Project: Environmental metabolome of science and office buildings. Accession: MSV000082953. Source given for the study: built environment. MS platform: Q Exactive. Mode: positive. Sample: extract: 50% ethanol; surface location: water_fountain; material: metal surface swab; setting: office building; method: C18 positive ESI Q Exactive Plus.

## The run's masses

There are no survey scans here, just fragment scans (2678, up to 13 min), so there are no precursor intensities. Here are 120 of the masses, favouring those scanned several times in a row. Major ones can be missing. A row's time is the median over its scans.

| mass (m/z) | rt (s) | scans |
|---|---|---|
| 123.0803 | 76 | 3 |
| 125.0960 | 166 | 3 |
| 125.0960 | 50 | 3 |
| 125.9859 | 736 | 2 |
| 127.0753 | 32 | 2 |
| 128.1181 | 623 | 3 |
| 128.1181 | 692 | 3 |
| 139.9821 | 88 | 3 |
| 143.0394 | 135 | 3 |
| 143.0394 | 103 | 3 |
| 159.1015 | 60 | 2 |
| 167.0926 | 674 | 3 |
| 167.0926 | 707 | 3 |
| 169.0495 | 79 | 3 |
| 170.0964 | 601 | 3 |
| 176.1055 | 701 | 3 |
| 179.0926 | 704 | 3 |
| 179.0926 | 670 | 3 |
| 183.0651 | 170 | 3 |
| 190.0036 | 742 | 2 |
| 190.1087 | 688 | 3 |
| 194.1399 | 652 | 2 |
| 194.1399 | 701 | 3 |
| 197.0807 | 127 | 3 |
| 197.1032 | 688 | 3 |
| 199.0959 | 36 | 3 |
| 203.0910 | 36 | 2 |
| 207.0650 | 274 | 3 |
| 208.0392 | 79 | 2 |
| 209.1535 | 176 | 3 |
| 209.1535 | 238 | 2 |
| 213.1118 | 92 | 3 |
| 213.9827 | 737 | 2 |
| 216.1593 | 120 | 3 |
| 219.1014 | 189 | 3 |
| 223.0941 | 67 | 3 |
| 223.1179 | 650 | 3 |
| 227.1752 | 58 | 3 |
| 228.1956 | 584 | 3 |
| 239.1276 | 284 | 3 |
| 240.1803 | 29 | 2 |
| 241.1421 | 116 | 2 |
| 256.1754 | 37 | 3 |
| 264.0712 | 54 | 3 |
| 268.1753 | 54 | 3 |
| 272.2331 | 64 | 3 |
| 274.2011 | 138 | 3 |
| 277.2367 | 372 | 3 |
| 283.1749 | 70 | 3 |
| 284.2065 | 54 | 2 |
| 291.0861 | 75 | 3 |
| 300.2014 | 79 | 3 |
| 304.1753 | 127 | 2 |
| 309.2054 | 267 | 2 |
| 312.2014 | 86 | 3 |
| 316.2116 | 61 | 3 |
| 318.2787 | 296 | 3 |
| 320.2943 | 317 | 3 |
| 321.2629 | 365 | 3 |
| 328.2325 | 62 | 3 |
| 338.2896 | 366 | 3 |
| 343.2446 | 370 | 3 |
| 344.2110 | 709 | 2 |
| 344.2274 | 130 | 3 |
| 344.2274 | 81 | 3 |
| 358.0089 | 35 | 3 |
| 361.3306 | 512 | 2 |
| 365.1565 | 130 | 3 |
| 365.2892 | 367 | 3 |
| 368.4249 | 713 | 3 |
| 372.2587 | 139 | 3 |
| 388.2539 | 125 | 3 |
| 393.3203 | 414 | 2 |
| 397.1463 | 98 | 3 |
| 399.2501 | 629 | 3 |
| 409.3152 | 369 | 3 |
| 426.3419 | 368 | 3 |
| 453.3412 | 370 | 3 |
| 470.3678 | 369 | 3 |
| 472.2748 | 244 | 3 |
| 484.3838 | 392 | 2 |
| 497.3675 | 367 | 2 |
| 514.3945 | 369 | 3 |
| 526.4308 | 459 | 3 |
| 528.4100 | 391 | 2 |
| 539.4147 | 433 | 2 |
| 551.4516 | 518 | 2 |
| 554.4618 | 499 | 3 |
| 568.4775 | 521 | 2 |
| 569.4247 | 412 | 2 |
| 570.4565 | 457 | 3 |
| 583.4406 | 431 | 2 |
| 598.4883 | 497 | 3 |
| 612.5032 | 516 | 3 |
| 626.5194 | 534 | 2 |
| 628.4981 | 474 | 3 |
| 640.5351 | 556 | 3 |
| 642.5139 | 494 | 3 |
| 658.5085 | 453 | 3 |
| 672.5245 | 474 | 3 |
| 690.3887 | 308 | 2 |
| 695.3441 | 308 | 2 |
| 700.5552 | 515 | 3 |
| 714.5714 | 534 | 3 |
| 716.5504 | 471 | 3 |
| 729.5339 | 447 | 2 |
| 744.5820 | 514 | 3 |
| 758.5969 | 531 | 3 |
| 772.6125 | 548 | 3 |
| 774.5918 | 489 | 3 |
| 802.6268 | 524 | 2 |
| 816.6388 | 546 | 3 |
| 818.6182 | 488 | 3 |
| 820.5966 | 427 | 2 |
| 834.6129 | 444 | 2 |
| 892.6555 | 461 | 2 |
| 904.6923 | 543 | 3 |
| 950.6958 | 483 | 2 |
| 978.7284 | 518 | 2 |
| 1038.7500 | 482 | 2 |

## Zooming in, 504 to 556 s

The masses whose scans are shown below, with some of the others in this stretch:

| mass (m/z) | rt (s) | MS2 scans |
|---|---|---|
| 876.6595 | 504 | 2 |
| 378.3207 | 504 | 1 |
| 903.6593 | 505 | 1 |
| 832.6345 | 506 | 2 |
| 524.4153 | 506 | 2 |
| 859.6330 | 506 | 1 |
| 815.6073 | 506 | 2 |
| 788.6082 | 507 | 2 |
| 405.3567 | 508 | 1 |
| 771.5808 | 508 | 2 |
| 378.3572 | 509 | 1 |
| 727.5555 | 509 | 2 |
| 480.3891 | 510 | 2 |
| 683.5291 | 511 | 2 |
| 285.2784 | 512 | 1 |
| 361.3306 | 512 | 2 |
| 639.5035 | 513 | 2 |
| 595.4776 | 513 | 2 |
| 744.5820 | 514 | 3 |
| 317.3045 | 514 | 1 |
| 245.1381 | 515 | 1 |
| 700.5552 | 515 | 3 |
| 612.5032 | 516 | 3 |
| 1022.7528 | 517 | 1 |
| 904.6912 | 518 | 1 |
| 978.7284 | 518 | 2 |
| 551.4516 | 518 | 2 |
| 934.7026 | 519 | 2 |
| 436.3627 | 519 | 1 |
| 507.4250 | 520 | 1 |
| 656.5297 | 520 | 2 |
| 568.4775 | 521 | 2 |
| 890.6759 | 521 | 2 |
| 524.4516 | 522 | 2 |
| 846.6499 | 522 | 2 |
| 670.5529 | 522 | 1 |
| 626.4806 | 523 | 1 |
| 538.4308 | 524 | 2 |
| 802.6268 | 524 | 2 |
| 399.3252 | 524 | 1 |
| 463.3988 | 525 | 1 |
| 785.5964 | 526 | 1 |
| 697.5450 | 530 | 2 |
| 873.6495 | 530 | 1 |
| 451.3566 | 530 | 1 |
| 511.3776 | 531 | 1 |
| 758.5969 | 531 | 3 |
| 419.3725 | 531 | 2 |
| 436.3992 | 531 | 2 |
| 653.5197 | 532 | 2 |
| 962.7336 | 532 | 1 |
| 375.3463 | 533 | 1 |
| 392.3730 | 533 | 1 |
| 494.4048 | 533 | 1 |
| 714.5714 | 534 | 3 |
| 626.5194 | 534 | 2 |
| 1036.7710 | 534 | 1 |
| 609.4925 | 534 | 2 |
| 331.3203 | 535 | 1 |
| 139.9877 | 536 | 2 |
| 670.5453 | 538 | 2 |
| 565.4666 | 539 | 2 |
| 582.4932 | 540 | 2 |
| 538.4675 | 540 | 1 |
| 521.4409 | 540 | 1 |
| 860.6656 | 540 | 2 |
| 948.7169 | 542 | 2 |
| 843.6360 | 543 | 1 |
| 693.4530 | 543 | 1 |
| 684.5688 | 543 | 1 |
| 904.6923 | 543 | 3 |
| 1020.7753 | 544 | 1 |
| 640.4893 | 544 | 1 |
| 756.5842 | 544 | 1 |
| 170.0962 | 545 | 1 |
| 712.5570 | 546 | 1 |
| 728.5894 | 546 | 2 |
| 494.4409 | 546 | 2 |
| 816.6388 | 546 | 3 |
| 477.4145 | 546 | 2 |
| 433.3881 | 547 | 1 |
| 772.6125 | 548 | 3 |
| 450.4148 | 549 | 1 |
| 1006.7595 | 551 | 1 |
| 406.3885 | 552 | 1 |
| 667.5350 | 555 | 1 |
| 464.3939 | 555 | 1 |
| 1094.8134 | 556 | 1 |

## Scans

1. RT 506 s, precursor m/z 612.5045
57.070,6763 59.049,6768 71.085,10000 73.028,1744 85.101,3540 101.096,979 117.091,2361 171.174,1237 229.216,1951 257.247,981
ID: Ion C32H70NO9+, likely [M+NH4]+ of C32H66O9; structure open. (p = 0.94). Class: Organooxygen compounds.
Annotated peaks: 257.247 C16H33O2+ | 229.216 C14H29O2+ | 171.174 C11H23O+ | 117.091 C6H13O2+ | 101.096 C6H13O+ | 85.101 C6H13+ | 73.028 C3H5O2+ | 71.085 C5H11+ | 59.049 C3H7O+ | 57.070 C4H9+
Possible structures for C32H66O9 [M+NH4]+ (probability): CCCCCCCCOCC(C)OCC(C)OCC(C)OCC(C)OCC(C)OCC(C)OCC(C)OCC(C)O (in silico): 11% | CCCCC(CC)COCC(C)OCC(C)OCC(C)OCC(C)OCC(C)OCC(C)OCC(C)OCC(C)O (in silico): 5% | something else: 84%

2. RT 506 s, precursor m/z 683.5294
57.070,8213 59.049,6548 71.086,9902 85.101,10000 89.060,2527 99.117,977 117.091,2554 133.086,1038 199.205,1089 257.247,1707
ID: Composition C36H75O11+; not identified further. (p = 0.95). Class: Organooxygen compounds.
Annotated peaks: 257.247 C16H33O2+ | 199.205 C13H27O+ | 117.091 C6H13O2+ | 99.117 C7H15+ | 89.060 C4H9O2+ | 85.101 C6H13+ | 71.086 C5H11+ | 59.049 C3H7O+ | 57.070 C4H9+

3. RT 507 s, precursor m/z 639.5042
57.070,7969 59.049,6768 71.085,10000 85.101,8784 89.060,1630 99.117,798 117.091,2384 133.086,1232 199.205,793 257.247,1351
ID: Composition C34H71O10+; not identified further. (p = 0.97). Class: Organooxygen compounds.
Annotated peaks: 257.247 C16H33O2+ | 199.205 C13H27O+ | 117.091 C6H13O2+ | 99.117 C7H15+ | 85.101 C6H13+ | 71.085 C5H11+ | 59.049 C3H7O+ | 57.070 C4H9+

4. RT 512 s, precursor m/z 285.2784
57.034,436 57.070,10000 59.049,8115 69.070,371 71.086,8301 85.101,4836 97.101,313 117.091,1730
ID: Ion C18H37O2+, likely [M+H]+ of C18H36O2; structure open. (p = 0.89).
Annotated peaks: 117.091 C6H13O2+ | 85.101 C6H13+ | 71.086 C5H11+ | 59.049 C3H7O+ | 57.070 C4H9+ | 57.034 C3H5O+

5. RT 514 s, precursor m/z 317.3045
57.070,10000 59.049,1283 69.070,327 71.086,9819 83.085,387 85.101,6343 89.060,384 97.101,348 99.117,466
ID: Ion C19H41O3+, likely [M+H]+ of C19H40O3; structure open. (p = 0.94).
Annotated peaks: 99.117 C7H15+ | 85.101 C6H13+ | 71.086 C5H11+ | 59.049 C3H7O+ | 57.070 C4H9+

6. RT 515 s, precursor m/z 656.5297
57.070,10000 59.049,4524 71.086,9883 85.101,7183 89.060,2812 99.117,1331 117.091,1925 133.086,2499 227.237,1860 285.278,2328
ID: Ion C34H74NO10+, likely [M+NH4]+ of C34H70O10; structure open. (p = 0.97). Class: Organooxygen compounds.
Annotated peaks: 285.278 C18H37O2+ | 227.237 C15H31O+ | 117.091 C6H13O2+ | 99.117 C7H15+ | 85.101 C6H13+ | 71.086 C5H11+ | 59.049 C3H7O+ | 57.070 C4H9+
Possible structures for C34H70O10 [M+NH4]+ (probability): CCCCCCCCCCCCOCC(C)OCC(C)OCC(C)OCC(C)OCCOCCOCCOCCOCCO: 26% | CCCCCCCCCCCCCOCC(C)OCC(C)OCC(C)OCCOCCOCCOCCOCCOCCO: 6% | something else: 68%

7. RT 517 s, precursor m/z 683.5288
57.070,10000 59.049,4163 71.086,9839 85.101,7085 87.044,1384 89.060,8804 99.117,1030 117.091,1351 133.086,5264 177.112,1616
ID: Ion C36H75O11+, likely [M+H]+ of C36H74O11; structure open. (p = 0.94). Class: Organooxygen compounds.
Annotated peaks: 177.112 C8H17O4+ | 117.091 C6H13O2+ | 99.117 C7H15+ | 89.060 C4H9O2+ | 87.044 C4H7O2+ | 85.101 C6H13+ | 71.086 C5H11+ | 59.049 C3H7O+ | 57.070 C4H9+
Possible structures for C36H74O11 [M+H]+ (probability): CCCCCCCCCCCCCCCCOCCOCCOCCOCCOCCOCCOCCOCCOCCOCCO: 49% | CCCCCCCCCCCCCCOCC(C)OCC(C)OCCOCCOCCOCCOCCOCCOCCOCCO (in silico): 3% | something else: 48%

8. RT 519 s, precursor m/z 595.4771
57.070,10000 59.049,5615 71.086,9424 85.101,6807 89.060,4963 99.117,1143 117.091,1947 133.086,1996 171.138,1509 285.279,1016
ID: This mass peaks at the same time as that of scan 1, and together they fit one molecule, C32H66O9, as [M+NH4]+ there and [M+H]+ here. So this ion is probably C32H67O9+.
Annotated peaks: 285.279 C18H37O2+ | 171.138 C10H19O2+ | 117.091 C6H13O2+ | 99.117 C7H15+ | 85.101 C6H13+ | 71.086 C5H11+ | 59.049 C3H7O+ | 57.070 C4H9+

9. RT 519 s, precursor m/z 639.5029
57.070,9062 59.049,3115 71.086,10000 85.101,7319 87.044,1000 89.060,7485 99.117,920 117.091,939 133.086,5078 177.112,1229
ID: Composition C34H71O10+; not identified further. (p = 0.97). Class: Organooxygen compounds.
Annotated peaks: 117.091 C6H13O2+ | 99.117 C7H15+ | 87.044 C4H7O2+ | 85.101 C6H13+ | 71.086 C5H11+ | 59.049 C3H7O+ | 57.070 C4H9+

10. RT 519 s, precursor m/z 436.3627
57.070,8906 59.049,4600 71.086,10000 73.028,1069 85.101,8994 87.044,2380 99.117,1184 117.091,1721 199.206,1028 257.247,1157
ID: Ion C23H50NO6+, likely [M+NH4]+ of C23H46O6; structure open. (p = 0.87).
Annotated peaks: 257.247 C16H33O2+ | 199.206 C13H27O+ | 117.091 C6H13O2+ | 99.117 C7H15+ | 87.044 C4H7O2+ | 85.101 C6H13+ | 73.028 C3H5O2+ | 71.086 C5H11+ | 59.049 C3H7O+ | 57.070 C4H9+

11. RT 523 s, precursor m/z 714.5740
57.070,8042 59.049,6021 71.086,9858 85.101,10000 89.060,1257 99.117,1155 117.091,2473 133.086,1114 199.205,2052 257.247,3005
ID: Ion C37H80NO11+, likely [M+NH4]+ of C37H76O11; structure open. (p = 0.90). Class: Organooxygen compounds.
Annotated peaks: 257.247 C16H33O2+ | 199.205 C13H27O+ | 117.091 C6H13O2+ | 99.117 C7H15+ | 85.101 C6H13+ | 71.086 C5H11+ | 59.049 C3H7O+ | 57.070 C4H9+

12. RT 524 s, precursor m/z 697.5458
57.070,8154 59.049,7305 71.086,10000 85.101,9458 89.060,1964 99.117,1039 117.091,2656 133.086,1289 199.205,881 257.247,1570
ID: Appears at about the same time as scan 11, and the two masses fit one molecule, C37H76O11, as [M+NH4]+ there and [M+H]+ here. The ion is then C37H77O11+.
Annotated peaks: 257.247 C16H33O2+ | 199.205 C13H27O+ | 117.091 C6H13O2+ | 99.117 C7H15+ | 85.101 C6H13+ | 71.086 C5H11+ | 59.049 C3H7O+ | 57.070 C4H9+

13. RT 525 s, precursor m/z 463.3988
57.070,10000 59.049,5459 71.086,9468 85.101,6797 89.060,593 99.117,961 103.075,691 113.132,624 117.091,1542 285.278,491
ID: Best ion formula, uncertain: C26H55O6+. (p = 0.56).
Annotated peaks: 285.278 C18H37O2+ | 117.091 C6H13O2+ | 113.132 C8H17+ | 103.075 C5H11O2+ | 99.117 C7H15+ | 85.101 C6H13+ | 71.086 C5H11+ | 59.049 C3H7O+ | 57.070 C4H9+
Possible structures for C26H54O6 [M+H]+ (probability): CCCCCCCCCCCCCOCC(C)OCC(C)OCC(C)OCCOCCO: 40% | something else: 60%

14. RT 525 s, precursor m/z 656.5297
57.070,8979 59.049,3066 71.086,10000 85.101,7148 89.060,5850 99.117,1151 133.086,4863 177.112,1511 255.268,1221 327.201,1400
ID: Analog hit: Polidocanol | CCCCCCCCCCCCOCCOCCOCCOCCOCCOCCOCCOCCOCCO | [M+NH4]+ | delta +56.0626 | +C4H8. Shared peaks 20, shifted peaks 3. Formula C34H70O10, [M+NH4]+. The scaffold is a hypothesis.
Annotated peaks: 327.201 C14H31O8+ | 99.117 C7H15+ | 85.101 C6H13+ | 71.086 C5H11+ | 57.070 C4H9+

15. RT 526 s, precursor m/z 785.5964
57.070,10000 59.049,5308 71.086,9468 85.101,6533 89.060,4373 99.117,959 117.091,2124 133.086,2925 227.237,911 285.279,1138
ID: Best ion formula, uncertain: C41H85O13+. This ion alone may not settle the call. (p = 0.59).
Annotated peaks: 285.279 C18H37O2+ | 227.237 C15H31O+ | 117.091 C6H13O2+ | 99.117 C7H15+ | 89.060 C4H9O2+ | 85.101 C6H13+ | 71.086 C5H11+ | 59.049 C3H7O+ | 57.070 C4H9+

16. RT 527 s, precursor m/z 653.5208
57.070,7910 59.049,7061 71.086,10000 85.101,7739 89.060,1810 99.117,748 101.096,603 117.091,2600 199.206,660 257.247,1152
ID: Composition C35H73O10+; not identified further. (p = 0.97). Class: Organooxygen compounds.
Annotated peaks: 257.247 C16H33O2+ | 199.206 C13H27O+ | 117.091 C6H13O2+ | 101.096 C6H13O+ | 99.117 C7H15+ | 85.101 C6H13+ | 71.086 C5H11+ | 59.049 C3H7O+ | 57.070 C4H9+

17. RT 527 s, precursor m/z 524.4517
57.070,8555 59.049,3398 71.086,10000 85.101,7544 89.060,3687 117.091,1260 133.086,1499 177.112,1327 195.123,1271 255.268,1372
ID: Ion C28H62NO7+, likely [M+NH4]+ of C28H58O7; structure open. (p = 0.92). Class: Organooxygen compounds.
Annotated peaks: 255.268 C17H35O+ | 195.123 C8H19O5+ | 117.091 C6H13O2+ | 85.101 C6H13+ | 71.086 C5H11+ | 59.049 C3H7O+ | 57.070 C4H9+
Possible structures for C28H58O7 [M+NH4]+ (probability): CCCCCCCCCCCCCCCCOCCOCCOCCOCCOCCOCCO: 49% | something else: 51%

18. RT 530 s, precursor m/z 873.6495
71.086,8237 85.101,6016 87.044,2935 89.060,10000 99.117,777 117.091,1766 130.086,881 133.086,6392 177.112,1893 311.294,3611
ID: Best ion formula, uncertain: C45H93O15+. (p = 0.58).
Annotated peaks: 311.294 C20H39O2+ | 177.112 C8H17O4+ | 117.091 C6H13O2+ | 99.117 C7H15+ | 89.060 C4H9O2+ | 87.044 C4H7O2+ | 85.101 C6H13+ | 71.086 C5H11+
Possible structures for C45H92O15 [M+H]+ (probability): CCCCCCCCCCCCCCCCCOCCOCCOCCOCCOCCOCCOCCOCCOCCOCCOCCOCCOCCOCCO: 14% | something else: 86%

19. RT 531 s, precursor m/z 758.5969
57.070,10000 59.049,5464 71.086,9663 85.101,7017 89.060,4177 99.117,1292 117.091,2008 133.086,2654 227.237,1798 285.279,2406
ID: Ion C39H84NO12+, likely [M+NH4]+ of C39H80O12; structure open. (p = 0.91). Class: Organooxygen compounds.
Annotated peaks: 285.279 C18H37O2+ | 227.237 C15H31O+ | 117.091 C6H13O2+ | 99.117 C7H15+ | 89.060 C4H9O2+ | 85.101 C6H13+ | 71.086 C5H11+ | 59.049 C3H7O+ | 57.070 C4H9+
Possible structures for C39H80O12 [M+NH4]+ (probability): CCCCCCCCCCCCOCC(C)OCC(C)OCC(C)OCC(C)OCC(C)OCCOCCOCCOCCOCCOCCO: 49% | something else: 51%

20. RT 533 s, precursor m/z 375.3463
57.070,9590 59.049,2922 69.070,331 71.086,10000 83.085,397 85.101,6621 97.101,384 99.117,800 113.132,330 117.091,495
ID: Ion C22H47O4+, likely [M+H]+ of C22H46O4; structure open. (p = 0.99).
Annotated peaks: 117.091 C6H13O2+ | 99.117 C7H15+ | 85.101 C6H13+ | 71.086 C5H11+ | 59.049 C3H7O+ | 57.070 C4H9+
Possible structures for C22H46O4 [M+H]+ (probability): 2-[2-[2-(11-methyldodecoxy)propoxy]propoxy]propan-1-ol, CC(C)CCCCCCCCCCOC(C)COC(C)COC(C)CO: 9% | CCCCCCCCCCCCCOCC(C)OCC(C)OCC(C)O (in silico): 7% | something else: 84%

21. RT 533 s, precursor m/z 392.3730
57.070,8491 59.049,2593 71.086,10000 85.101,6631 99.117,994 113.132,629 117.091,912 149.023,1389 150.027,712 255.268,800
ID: Comes out with scan 20, and the two masses fit one molecule, C22H46O4, as [M+H]+ there and [M+NH4]+ here. The ion is then C22H50NO4+.
Annotated peaks: 117.091 C6H13O2+ | 113.132 C8H17+ | 99.117 C7H15+ | 85.101 C6H13+ | 71.086 C5H11+ | 59.049 C3H7O+ | 57.070 C4H9+
Possible structures for C22H46O4 [M+NH4]+ (probability): CCCCCCCCCCCCCOCC(C)OCC(C)OCC(C)O (in silico): 10% | something else: 90%

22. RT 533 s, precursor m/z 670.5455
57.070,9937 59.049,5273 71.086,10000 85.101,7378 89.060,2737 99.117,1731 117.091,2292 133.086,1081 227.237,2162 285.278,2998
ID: Ion C35H76NO10+, likely [M+NH4]+ of C35H72O10; structure open. (p = 0.98).
Annotated peaks: 285.278 C18H37O2+ | 227.237 C15H31O+ | 117.091 C6H13O2+ | 99.117 C7H15+ | 85.101 C6H13+ | 71.086 C5H11+ | 59.049 C3H7O+ | 57.070 C4H9+
Possible structures for C35H72O10 [M+NH4]+ (probability): CCCCCCCCCCCCOCC(C)OCC(C)OCC(C)OCC(C)OCC(C)OCCOCCOCCOCCO: 49% | something else: 51%

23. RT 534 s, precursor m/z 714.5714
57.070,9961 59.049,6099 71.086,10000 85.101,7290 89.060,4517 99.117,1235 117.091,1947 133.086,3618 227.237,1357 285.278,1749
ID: Ion C37H80NO11+, likely [M+NH4]+ of C37H76O11; structure open. (p = 0.92). Class: Organooxygen compounds.
Annotated peaks: 285.278 C18H37O2+ | 227.237 C15H31O+ | 117.091 C6H13O2+ | 99.117 C7H15+ | 85.101 C6H13+ | 71.086 C5H11+ | 59.049 C3H7O+ | 57.070 C4H9+

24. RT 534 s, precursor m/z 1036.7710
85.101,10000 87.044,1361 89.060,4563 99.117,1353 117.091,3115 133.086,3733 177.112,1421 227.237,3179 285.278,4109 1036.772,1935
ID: Ion C52H110NO18+, likely [M+NH4]+ of C52H106O18; structure open. A better scan would help confirm this. (p = 0.76).
Annotated peaks: 1036.772 C52H110NO18+ (precursor) | 285.278 C18H37O2+ | 227.237 C15H31O+ | 177.112 C8H17O4+ | 117.091 C6H13O2+ | 99.117 C7H15+ | 89.060 C4H9O2+ | 87.044 C4H7O2+ | 85.101 C6H13+
Possible structures for C52H106O18 [M+NH4]+ (probability): CCCCCCCCCCCCCCCCCCOCCOCCOCCOCCOCCOCCOCCOCCOCCOCCOCCOCCOCCOCCOCCOCCOCCO: 35% | something else: 65%

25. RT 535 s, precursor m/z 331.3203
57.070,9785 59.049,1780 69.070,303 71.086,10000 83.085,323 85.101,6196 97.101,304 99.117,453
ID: Ion C20H43O3+, likely [M+H]+ of C20H42O3; structure open. (p = 0.96).
Annotated peaks: 99.117 C7H15+ | 85.101 C6H13+ | 71.086 C5H11+ | 59.049 C3H7O+ | 57.070 C4H9+

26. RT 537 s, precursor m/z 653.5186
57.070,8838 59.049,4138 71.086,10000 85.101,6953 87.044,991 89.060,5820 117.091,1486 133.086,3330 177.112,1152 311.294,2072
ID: Composition C35H73O10+; not identified further. (p = 0.97). Class: Organooxygen compounds.
Annotated peaks: 311.294 C20H39O2+ | 117.091 C6H13O2+ | 87.044 C4H7O2+ | 85.101 C6H13+ | 71.086 C5H11+ | 59.049 C3H7O+ | 57.070 C4H9+

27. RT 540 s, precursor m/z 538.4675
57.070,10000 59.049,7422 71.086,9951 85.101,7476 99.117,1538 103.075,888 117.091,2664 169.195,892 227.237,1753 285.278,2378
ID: Ion C29H64NO7+, likely [M+NH4]+ of C29H60O7; structure open. (p = 0.90). Class: Organooxygen compounds.
Annotated peaks: 285.278 C18H37O2+ | 227.237 C15H31O+ | 169.195 C12H25+ | 117.091 C6H13O2+ | 103.075 C5H11O2+ | 99.117 C7H15+ | 85.101 C6H13+ | 71.086 C5H11+ | 59.049 C3H7O+ | 57.070 C4H9+
Possible structures for C29H60O7 [M+NH4]+ (probability): CCCCCCCCCCCCCOCC(C)OCC(C)OCC(C)OCC(C)OCCOCCO: 25% | CCCCCCCCCCCCCCOCC(C)OCC(C)OCC(C)OCCOCCOCCO: 4% | CCCCCCCCCCCCCCCOCC(C)OCC(C)OCCOCCOCCOCCO: 3% | something else: 68%

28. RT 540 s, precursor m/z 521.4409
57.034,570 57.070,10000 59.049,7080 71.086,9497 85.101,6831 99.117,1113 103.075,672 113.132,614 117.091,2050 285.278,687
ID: Comes out with scan 27, and together they fit one molecule, C29H60O7, as [M+NH4]+ there and [M+H]+ here. That would make the ion C29H61O7+.
Annotated peaks: 285.278 C18H37O2+ | 117.091 C6H13O2+ | 113.132 C8H17+ | 103.075 C5H11O2+ | 99.117 C7H15+ | 85.101 C6H13+ | 71.086 C5H11+ | 59.049 C3H7O+ | 57.070 C4H9+ | 57.034 C3H5O+
Possible structures for C29H60O7 [M+H]+ (probability): CCCCCCCCCCCCCOCC(C)OCC(C)OCC(C)OCC(C)OCCOCCO: 9% | CCCCCCCCCCCCCCOCC(C)OCC(C)OCC(C)OCCOCCOCCO: 6% | CCCCCCCCCCCCCCCOCC(C)OCC(C)OCCOCCOCCOCCO: 5% | something else: 80%

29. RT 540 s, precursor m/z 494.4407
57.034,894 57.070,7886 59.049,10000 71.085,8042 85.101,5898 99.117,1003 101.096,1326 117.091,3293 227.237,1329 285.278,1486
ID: Ion C27H60NO6+, likely [M+NH4]+ of C27H56O6; structure open. (p = 0.99). Class: Organooxygen compounds.
Annotated peaks: 227.237 C15H31O+ | 117.091 C6H13O2+ | 101.096 C6H13O+ | 99.117 C7H15+ | 85.101 C6H13+ | 71.085 C5H11+ | 59.049 C3H7O+ | 57.070 C4H9+ | 57.034 C3H5O+
Possible structures for C27H56O6 [M+NH4]+ (probability): CCCCCCCCCCCCOCC(C)OCC(C)OCC(C)OCC(C)OCC(C)O (in silico): 19% | CCCCCCCCCCCCOC(C)COC(C)COC(C)COC(C)COC(C)CO: 12% | something else: 69%

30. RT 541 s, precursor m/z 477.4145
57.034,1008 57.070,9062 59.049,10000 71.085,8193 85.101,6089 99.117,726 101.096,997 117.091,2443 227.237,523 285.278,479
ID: Elutes with scan 29, and the two masses fit one molecule, C27H56O6, as [M+NH4]+ there and [M+H]+ here. That would make the ion C27H57O6+.
Annotated peaks: 285.278 C18H37O2+ | 227.237 C15H31O+ | 117.091 C6H13O2+ | 101.096 C6H13O+ | 99.117 C7H15+ | 85.101 C6H13+ | 71.085 C5H11+ | 59.049 C3H7O+ | 57.070 C4H9+ | 57.034 C3H5O+
Possible structures for C27H56O6 [M+H]+ (probability): CCCCCCCCCCCCOCC(C)OCC(C)OCC(C)OCC(C)OCC(C)O (in silico): 16% | CCCCCCCCCCCCOC(C)COC(C)COC(C)COC(C)COC(C)CO: 16% | something else: 68%

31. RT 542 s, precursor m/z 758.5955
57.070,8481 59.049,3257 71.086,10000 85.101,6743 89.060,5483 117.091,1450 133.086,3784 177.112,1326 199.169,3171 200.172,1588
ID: Ion C39H84NO12+, likely [M+NH4]+ of C39H80O12; structure open. (p = 0.89). Class: Organooxygen compounds.
Annotated peaks: 199.169 C12H23O2+ | 177.112 C8H17O4+ | 117.091 C6H13O2+ | 89.060 C4H9O2+ | 85.101 C6H13+ | 71.086 C5H11+ | 59.049 C3H7O+ | 57.070 C4H9+
Possible structures for C39H80O12 [M+NH4]+ (probability): CCCCCCCCCCCCOCC(C)OCC(C)OCC(C)OCC(C)OCC(C)OCCOCCOCCOCCOCCOCCO: 49% | something else: 51%

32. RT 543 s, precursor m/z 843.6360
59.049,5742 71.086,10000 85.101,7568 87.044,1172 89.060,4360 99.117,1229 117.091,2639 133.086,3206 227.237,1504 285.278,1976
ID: Tentatively CCCCCCCCCCCCCCCCCCOCCOCCOCCOCCOCCOCCOCCOCCOCCOCCOCCOCCOCCO or a related isomer (C44H90O14, [M+H]+). (p = 0.52). Class: Organooxygen compounds.
Annotated peaks: 285.278 C18H37O2+ | 227.237 C15H31O+ | 117.091 C6H13O2+ | 99.117 C7H15+ | 89.060 C4H9O2+ | 87.044 C4H7O2+ | 85.101 C6H13+ | 71.086 C5H11+ | 59.049 C3H7O+
Possible structures for C44H90O14 [M+H]+ (probability): CCCCCCCCCCCCCCCCCCOCCOCCOCCOCCOCCOCCOCCOCCOCCOCCOCCOCCOCCO: 11% | CCCCCCCCCCCCOCCOCCOCCOCCOCCOCCOCCOCCOCCOCCOCCOCCOCCOCCCCCC (in silico): 4% | something else: 85%

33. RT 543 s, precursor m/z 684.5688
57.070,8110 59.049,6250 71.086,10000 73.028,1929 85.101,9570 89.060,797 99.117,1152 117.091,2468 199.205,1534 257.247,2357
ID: Low-mass fragments fit 117.091 C6H13O2+, 99.117 C7H15+, 89.060 C4H9O2+, 85.101 C6H13+, 73.028 C3H5O2+, 71.086 C5H11+, 59.049 C3H7O+, 57.070 C4H9+. Tentative formulas, best first: C40H79NO5P+, score 0.29; C47H74NO2+, score 0.08. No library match.

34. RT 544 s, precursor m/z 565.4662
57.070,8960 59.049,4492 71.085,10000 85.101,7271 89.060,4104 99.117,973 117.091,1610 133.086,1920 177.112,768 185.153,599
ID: Ion C31H65O8+, likely [M+H]+ of C31H64O8; structure open. (p = 0.94). Class: Organooxygen compounds.
Annotated peaks: 185.153 C11H21O2+ | 117.091 C6H13O2+ | 99.117 C7H15+ | 85.101 C6H13+ | 71.085 C5H11+ | 59.049 C3H7O+ | 57.070 C4H9+
Possible structures for C31H64O8 [M+H]+ (probability): CCCCCCCCCCCCCOCC(C)OCC(C)OCC(C)OCC(C)OCCOCCOCCO: 22% | CCCCCCCCCCCCOCC(C)OCC(C)OCC(C)OCC(C)OCC(C)OCCOCCO: 9% | CCCCCCCCCCCCCCOCC(C)OCC(C)OCC(C)OCCOCCOCCOCCO: 4% | CCCCCCCCCCCCCCCOCC(C)OCC(C)OCCOCCOCCOCCOCCO: 3% | something else: 62%

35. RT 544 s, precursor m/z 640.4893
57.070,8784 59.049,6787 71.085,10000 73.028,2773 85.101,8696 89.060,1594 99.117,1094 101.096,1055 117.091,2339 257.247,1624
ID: Low-mass fragments fit 117.091 C6H13O2+, 101.096 C6H13O+, 99.117 C7H15+, 89.060 C4H9O2+, 85.101 C6H13+, 73.028 C3H5O2+, 71.085 C5H11+, 59.049 C3H7O+, 57.070 C4H9+. Tentative formulas, best first: C35H66N3O7+, score 0.14. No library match.

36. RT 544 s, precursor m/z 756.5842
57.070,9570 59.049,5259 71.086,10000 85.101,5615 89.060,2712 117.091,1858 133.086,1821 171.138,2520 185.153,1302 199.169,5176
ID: Low-mass fragments fit 171.138 C10H19O2+, 117.091 C6H13O2+, 89.060 C4H9O2+, 85.101 C6H13+, 71.086 C5H11+, 59.049 C3H7O+, 57.070 C4H9+. Formula: undetermined. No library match.

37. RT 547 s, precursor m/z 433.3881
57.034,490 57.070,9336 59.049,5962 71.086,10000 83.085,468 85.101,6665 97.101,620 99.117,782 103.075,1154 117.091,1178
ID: Ion C25H53O5+, likely [M+H]+ of C25H52O5; structure open. (p = 0.87). Class: Organooxygen compounds.
Annotated peaks: 117.091 C6H13O2+ | 103.075 C5H11O2+ | 99.117 C7H15+ | 97.101 C7H13+ | 85.101 C6H13+ | 83.085 C6H11+ | 71.086 C5H11+ | 59.049 C3H7O+ | 57.070 C4H9+ | 57.034 C3H5O+
Possible structures for C25H52O5 [M+H]+ (probability): CCCCCCCCCCCCCOCC(C)OCC(C)OCC(C)OCC(C)O (in silico): 16% | something else: 84%

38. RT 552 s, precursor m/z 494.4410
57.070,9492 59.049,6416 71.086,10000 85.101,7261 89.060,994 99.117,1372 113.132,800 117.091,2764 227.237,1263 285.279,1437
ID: Ion C27H60NO6+, likely [M+NH4]+ of C27H56O6; structure open. (p = 0.99). Class: Organooxygen compounds.
Annotated peaks: 227.237 C15H31O+ | 117.091 C6H13O2+ | 113.132 C8H17+ | 99.117 C7H15+ | 85.101 C6H13+ | 71.086 C5H11+ | 59.049 C3H7O+ | 57.070 C4H9+
Possible structures for C27H56O6 [M+NH4]+ (probability): CCCCCCCCCCCCOCC(C)OCC(C)OCC(C)OCC(C)OCC(C)O (in silico): 19% | CCCCCCCCCCCCOC(C)COC(C)COC(C)COC(C)COC(C)CO: 12% | something else: 69%

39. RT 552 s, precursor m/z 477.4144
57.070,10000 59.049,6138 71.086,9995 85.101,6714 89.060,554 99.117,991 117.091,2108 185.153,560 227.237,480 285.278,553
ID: Comes out with scan 29, and the two masses fit one molecule, C27H56O6, as [M+NH4]+ there and [M+H]+ here. That would make the ion C27H57O6+.
Annotated peaks: 285.278 C18H37O2+ | 227.237 C15H31O+ | 185.153 C11H21O2+ | 117.091 C6H13O2+ | 99.117 C7H15+ | 85.101 C6H13+ | 71.086 C5H11+ | 59.049 C3H7O+ | 57.070 C4H9+
Possible structures for C27H56O6 [M+H]+ (probability): CCCCCCCCCCCCOCC(C)OCC(C)OCC(C)OCC(C)OCC(C)O (in silico): 16% | CCCCCCCCCCCCOC(C)COC(C)COC(C)COC(C)COC(C)CO: 16% | something else: 68%

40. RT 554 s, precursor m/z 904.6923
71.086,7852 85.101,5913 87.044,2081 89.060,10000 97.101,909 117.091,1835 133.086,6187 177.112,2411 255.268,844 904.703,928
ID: Ion C46H98NO15+, likely [M+NH4]+ of C46H94O15; structure open. (p = 0.92). Class: Organooxygen compounds.
Annotated peaks: 904.703 C46H98NO15+ (precursor) | 255.268 C17H35O+ | 177.112 C8H17O4+ | 117.091 C6H13O2+ | 97.101 C7H13+ | 89.060 C4H9O2+ | 87.044 C4H7O2+ | 85.101 C6H13+ | 71.086 C5H11+
Possible structures for C46H94O15 [M+NH4]+ (probability): CCCCCCCCCCCCCCCCCCOCCOCCOCCOCCOCCOCCOCCOCCOCCOCCOCCOCCOCCOCCO: 49% | something else: 51%

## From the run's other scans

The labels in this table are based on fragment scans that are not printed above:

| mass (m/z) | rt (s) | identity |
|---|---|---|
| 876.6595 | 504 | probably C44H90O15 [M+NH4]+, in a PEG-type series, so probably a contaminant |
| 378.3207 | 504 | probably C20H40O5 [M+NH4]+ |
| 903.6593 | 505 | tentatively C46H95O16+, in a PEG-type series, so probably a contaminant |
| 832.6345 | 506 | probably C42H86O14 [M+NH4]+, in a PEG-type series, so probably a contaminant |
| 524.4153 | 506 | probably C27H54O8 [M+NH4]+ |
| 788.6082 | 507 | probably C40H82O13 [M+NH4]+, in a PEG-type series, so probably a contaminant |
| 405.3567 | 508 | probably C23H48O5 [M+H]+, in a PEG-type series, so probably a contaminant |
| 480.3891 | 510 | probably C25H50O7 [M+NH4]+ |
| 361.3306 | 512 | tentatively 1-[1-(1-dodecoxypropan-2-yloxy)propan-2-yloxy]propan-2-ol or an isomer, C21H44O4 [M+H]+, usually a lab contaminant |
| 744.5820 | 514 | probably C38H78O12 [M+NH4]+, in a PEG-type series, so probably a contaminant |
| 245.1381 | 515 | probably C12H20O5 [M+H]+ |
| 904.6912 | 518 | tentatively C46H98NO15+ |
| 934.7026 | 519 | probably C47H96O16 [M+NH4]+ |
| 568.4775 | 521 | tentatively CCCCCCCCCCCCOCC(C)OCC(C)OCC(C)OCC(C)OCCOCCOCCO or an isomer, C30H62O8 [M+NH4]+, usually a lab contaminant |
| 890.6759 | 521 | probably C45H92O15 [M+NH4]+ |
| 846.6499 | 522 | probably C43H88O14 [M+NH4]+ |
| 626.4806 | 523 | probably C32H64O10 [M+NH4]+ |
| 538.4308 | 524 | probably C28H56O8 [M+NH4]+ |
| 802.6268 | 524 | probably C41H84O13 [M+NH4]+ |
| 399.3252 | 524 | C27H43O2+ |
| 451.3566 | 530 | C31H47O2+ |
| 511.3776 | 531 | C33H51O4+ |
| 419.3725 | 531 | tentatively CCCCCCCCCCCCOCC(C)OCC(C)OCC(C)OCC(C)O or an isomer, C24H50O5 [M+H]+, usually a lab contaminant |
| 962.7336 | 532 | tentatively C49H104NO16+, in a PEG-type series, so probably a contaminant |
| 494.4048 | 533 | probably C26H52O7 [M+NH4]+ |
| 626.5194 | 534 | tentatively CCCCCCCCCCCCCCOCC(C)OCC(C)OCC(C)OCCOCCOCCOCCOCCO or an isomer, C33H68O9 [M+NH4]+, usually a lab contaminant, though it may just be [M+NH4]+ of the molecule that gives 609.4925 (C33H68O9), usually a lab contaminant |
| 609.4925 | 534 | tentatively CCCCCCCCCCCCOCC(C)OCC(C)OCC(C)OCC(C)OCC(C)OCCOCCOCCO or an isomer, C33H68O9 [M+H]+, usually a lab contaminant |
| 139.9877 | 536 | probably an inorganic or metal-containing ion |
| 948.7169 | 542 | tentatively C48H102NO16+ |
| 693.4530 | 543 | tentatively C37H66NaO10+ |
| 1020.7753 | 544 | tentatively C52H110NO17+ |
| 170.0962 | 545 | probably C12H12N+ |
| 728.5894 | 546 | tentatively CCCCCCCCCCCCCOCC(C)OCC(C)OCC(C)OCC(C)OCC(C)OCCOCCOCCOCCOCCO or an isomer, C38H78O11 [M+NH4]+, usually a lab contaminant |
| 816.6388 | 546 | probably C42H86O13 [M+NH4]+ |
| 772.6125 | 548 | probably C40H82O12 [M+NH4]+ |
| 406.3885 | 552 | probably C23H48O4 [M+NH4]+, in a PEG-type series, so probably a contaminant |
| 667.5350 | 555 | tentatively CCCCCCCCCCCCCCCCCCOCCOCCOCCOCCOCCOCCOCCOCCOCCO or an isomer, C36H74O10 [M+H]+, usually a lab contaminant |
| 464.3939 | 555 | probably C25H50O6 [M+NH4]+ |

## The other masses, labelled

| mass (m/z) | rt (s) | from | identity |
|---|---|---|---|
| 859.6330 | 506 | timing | probably [M+H]+ of the molecule that gives 876.6595 (C44H90O15), in a PEG-type series, so probably a contaminant |
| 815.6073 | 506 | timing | probably [M+H]+ of the molecule that gives 832.6345 (C42H86O14), in a PEG-type series, so probably a contaminant |
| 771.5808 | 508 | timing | probably [M+H]+ of the molecule that gives 788.6082 (C40H82O13), in a PEG-type series, so probably a contaminant |
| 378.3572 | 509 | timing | probably [M+NH4]+ of the molecule that gives 361.3306 (C21H44O4), usually a lab contaminant |
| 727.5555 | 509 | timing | probably [M+H]+ of the molecule that gives 744.5820 (C38H78O12), in a PEG-type series, so probably a contaminant |
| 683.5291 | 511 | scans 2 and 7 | probably C36H74O11 [M+H]+, in a PEG-type series, so probably a contaminant |
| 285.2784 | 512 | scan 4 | probably C18H36O2 [M+H]+ |
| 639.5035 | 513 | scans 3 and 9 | C34H71O10+, in a PEG-type series, so probably a contaminant |
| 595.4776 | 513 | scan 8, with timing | probably [M+H]+ of the molecule that gives 612.5032 (C32H66O9), in a PEG-type series, so probably a contaminant |
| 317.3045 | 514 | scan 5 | probably C19H40O3 [M+H]+, in a PEG-type series, so probably a contaminant |
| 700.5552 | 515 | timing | probably [M+NH4]+ of the molecule that gives 683.5291 (C36H74O11), in a PEG-type series, so probably a contaminant |
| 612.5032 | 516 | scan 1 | probably C32H66O9 [M+NH4]+, in a PEG-type series, so probably a contaminant |
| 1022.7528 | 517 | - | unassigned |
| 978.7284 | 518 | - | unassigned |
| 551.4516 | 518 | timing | probably [M+H]+ of the molecule that gives 568.4775 (C30H62O8), usually a lab contaminant |
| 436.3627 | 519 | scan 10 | probably C23H46O6 [M+NH4]+ |
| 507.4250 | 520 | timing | probably [M+H]+ of the molecule that gives 524.4516 (C28H58O7), in a PEG-type series, so probably a contaminant |
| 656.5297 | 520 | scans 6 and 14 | probably C34H70O10 [M+NH4]+, in a PEG-type series, so probably a contaminant |
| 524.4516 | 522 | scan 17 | probably C28H58O7 [M+NH4]+, in a PEG-type series, so probably a contaminant |
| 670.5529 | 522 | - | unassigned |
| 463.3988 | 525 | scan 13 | tentatively C26H55O6+, in a PEG-type series, so probably a contaminant |
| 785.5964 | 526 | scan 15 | tentatively C41H85O13+ |
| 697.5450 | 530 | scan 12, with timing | probably [M+H]+ of the molecule that gives 714.5714 (C37H76O11), in a PEG-type series, so probably a contaminant |
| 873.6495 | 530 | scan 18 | tentatively C45H93O15+ |
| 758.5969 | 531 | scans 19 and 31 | probably C39H80O12 [M+NH4]+, in a PEG-type series, so probably a contaminant |
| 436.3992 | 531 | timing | probably [M+NH4]+ of the molecule that gives 419.3725 (tentatively CCCCCCCCCCCCOCC(C)OCC(C)OCC(C)OCC(C)O or an isomer), usually a lab contaminant |
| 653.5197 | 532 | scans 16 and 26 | C35H73O10+, in a PEG-type series, so probably a contaminant |
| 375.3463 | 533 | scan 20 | probably C22H46O4 [M+H]+, in a PEG-type series, so probably a contaminant |
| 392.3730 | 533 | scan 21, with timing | probably [M+NH4]+ of the molecule that gives 375.3463 (C22H46O4), in a PEG-type series, so probably a contaminant |
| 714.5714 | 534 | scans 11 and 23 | probably C37H76O11 [M+NH4]+, in a PEG-type series, so probably a contaminant |
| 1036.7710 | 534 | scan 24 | probably C52H106O18 [M+NH4]+ |
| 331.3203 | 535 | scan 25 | probably C20H42O3 [M+H]+, in a PEG-type series, so probably a contaminant |
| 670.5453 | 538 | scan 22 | probably C35H72O10 [M+NH4]+, in a PEG-type series, so probably a contaminant |
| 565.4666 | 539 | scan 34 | probably C31H64O8 [M+H]+, in a PEG-type series, so probably a contaminant |
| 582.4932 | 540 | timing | probably [M+NH4]+ of the molecule that gives 565.4666 (C31H64O8), in a PEG-type series, so probably a contaminant |
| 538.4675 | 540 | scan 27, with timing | probably [M+NH4]+ of the molecule that gives 521.4409 (C29H60O7), in a PEG-type series, so probably a contaminant |
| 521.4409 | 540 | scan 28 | probably C29H60O7 [M+H]+, in a PEG-type series, so probably a contaminant |
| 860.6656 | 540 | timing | probably [M+NH4]+ of the molecule that gives 843.6360 (C44H90O14), usually a lab contaminant |
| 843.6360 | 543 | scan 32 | tentatively CCCCCCCCCCCCCCCCCCOCCOCCOCCOCCOCCOCCOCCOCCOCCOCCOCCOCCOCCO or an isomer, C44H90O14 [M+H]+, usually a lab contaminant |
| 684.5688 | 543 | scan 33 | unassigned |
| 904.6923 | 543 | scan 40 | probably C46H94O15 [M+NH4]+ |
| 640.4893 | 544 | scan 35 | unassigned |
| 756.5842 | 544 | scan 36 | unassigned |
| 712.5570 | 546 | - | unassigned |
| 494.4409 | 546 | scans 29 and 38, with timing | probably [M+NH4]+ of the molecule that gives 477.4145 (C27H56O6), in a PEG-type series, so probably a contaminant |
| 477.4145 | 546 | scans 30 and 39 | probably C27H56O6 [M+H]+, in a PEG-type series, so probably a contaminant |
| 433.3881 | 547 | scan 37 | probably C25H52O5 [M+H]+, in a PEG-type series, so probably a contaminant |
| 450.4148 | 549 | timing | probably [M+NH4]+ of the molecule that gives 433.3881 (C25H52O5), in a PEG-type series, so probably a contaminant |
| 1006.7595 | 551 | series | likely an ethoxylated polymer, in a series 44.026 Da apart in neutral mass |
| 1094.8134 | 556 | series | likely an ethoxylated polymer, in a series 44.026 Da apart in neutral mass |

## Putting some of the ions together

- At 504 s, 2 masses probably come from one molecule, C44H90O15, in a PEG-type series, so probably a contaminant: 876.6595 [M+NH4]+ and 859.6330 [M+H]+.
- At 506 s, 2 masses probably come from one molecule, C42H86O14, in a PEG-type series, so probably a contaminant: 832.6345 [M+NH4]+ and 815.6073 [M+H]+.
- At 507 s, 2 masses probably come from one molecule, C40H82O13, in a PEG-type series, so probably a contaminant: 788.6082 [M+NH4]+ and 771.5808 [M+H]+.
- At 511 s, 2 masses probably come from one molecule, C36H74O11, in a PEG-type series, so probably a contaminant: 683.5291 [M+H]+ and 700.5552 [M+NH4]+.
- At 512 s, 2 masses probably come from one molecule, tentatively 1-[1-(1-dodecoxypropan-2-yloxy)propan-2-yloxy]propan-2-ol or an isomer (C21H44O4), usually a lab contaminant: 361.3306 [M+H]+ and 378.3572 [M+NH4]+.
- At 514 s, 2 masses probably come from one molecule, C38H78O12, in a PEG-type series, so probably a contaminant: 744.5820 [M+NH4]+ and 727.5555 [M+H]+.
- At 516 s, 2 masses probably come from one molecule, C32H66O9, in a PEG-type series, so probably a contaminant: 612.5032 [M+NH4]+ and 595.4776 [M+H]+.
- At 521 s, 2 masses probably come from one molecule, tentatively CCCCCCCCCCCCOCC(C)OCC(C)OCC(C)OCC(C)OCCOCCOCCO or an isomer (C30H62O8), usually a lab contaminant: 568.4775 [M+NH4]+ and 551.4516 [M+H]+.
- At 522 s, 2 masses probably come from one molecule, C28H58O7, in a PEG-type series, so probably a contaminant: 524.4516 [M+NH4]+ and 507.4250 [M+H]+.
- At 531 s, 2 masses probably come from one molecule, tentatively CCCCCCCCCCCCOCC(C)OCC(C)OCC(C)OCC(C)O or an isomer (C24H50O5), usually a lab contaminant: 419.3725 [M+H]+ and 436.3992 [M+NH4]+.
- At 533 s, 2 masses probably come from one molecule, C22H46O4, in a PEG-type series, so probably a contaminant: 375.3463 [M+H]+ and 392.3730 [M+NH4]+.
- At 534 s, 2 masses probably come from one molecule, C37H76O11, in a PEG-type series, so probably a contaminant: 714.5714 [M+NH4]+ and 697.5450 [M+H]+.
- At 539 s, 2 masses probably come from one molecule, C31H64O8, in a PEG-type series, so probably a contaminant: 565.4666 [M+H]+ and 582.4932 [M+NH4]+.
- At 540 s, 2 masses probably come from one molecule, C29H60O7, in a PEG-type series, so probably a contaminant: 521.4409 [M+H]+ and 538.4675 [M+NH4]+.
- At 543 s, 2 masses probably come from one molecule, tentatively CCCCCCCCCCCCCCCCCCOCCOCCOCCOCCOCCOCCOCCOCCOCCOCCOCCOCCOCCO or an isomer (C44H90O14), usually a lab contaminant: 843.6360 [M+H]+ and 860.6656 [M+NH4]+.
- At 546 s, 2 masses probably come from one molecule, C27H56O6, in a PEG-type series, so probably a contaminant: 477.4145 [M+H]+ and 494.4409 [M+NH4]+.
- At 547 s, 2 masses probably come from one molecule, C25H52O5, in a PEG-type series, so probably a contaminant: 433.3881 [M+H]+ and 450.4148 [M+NH4]+.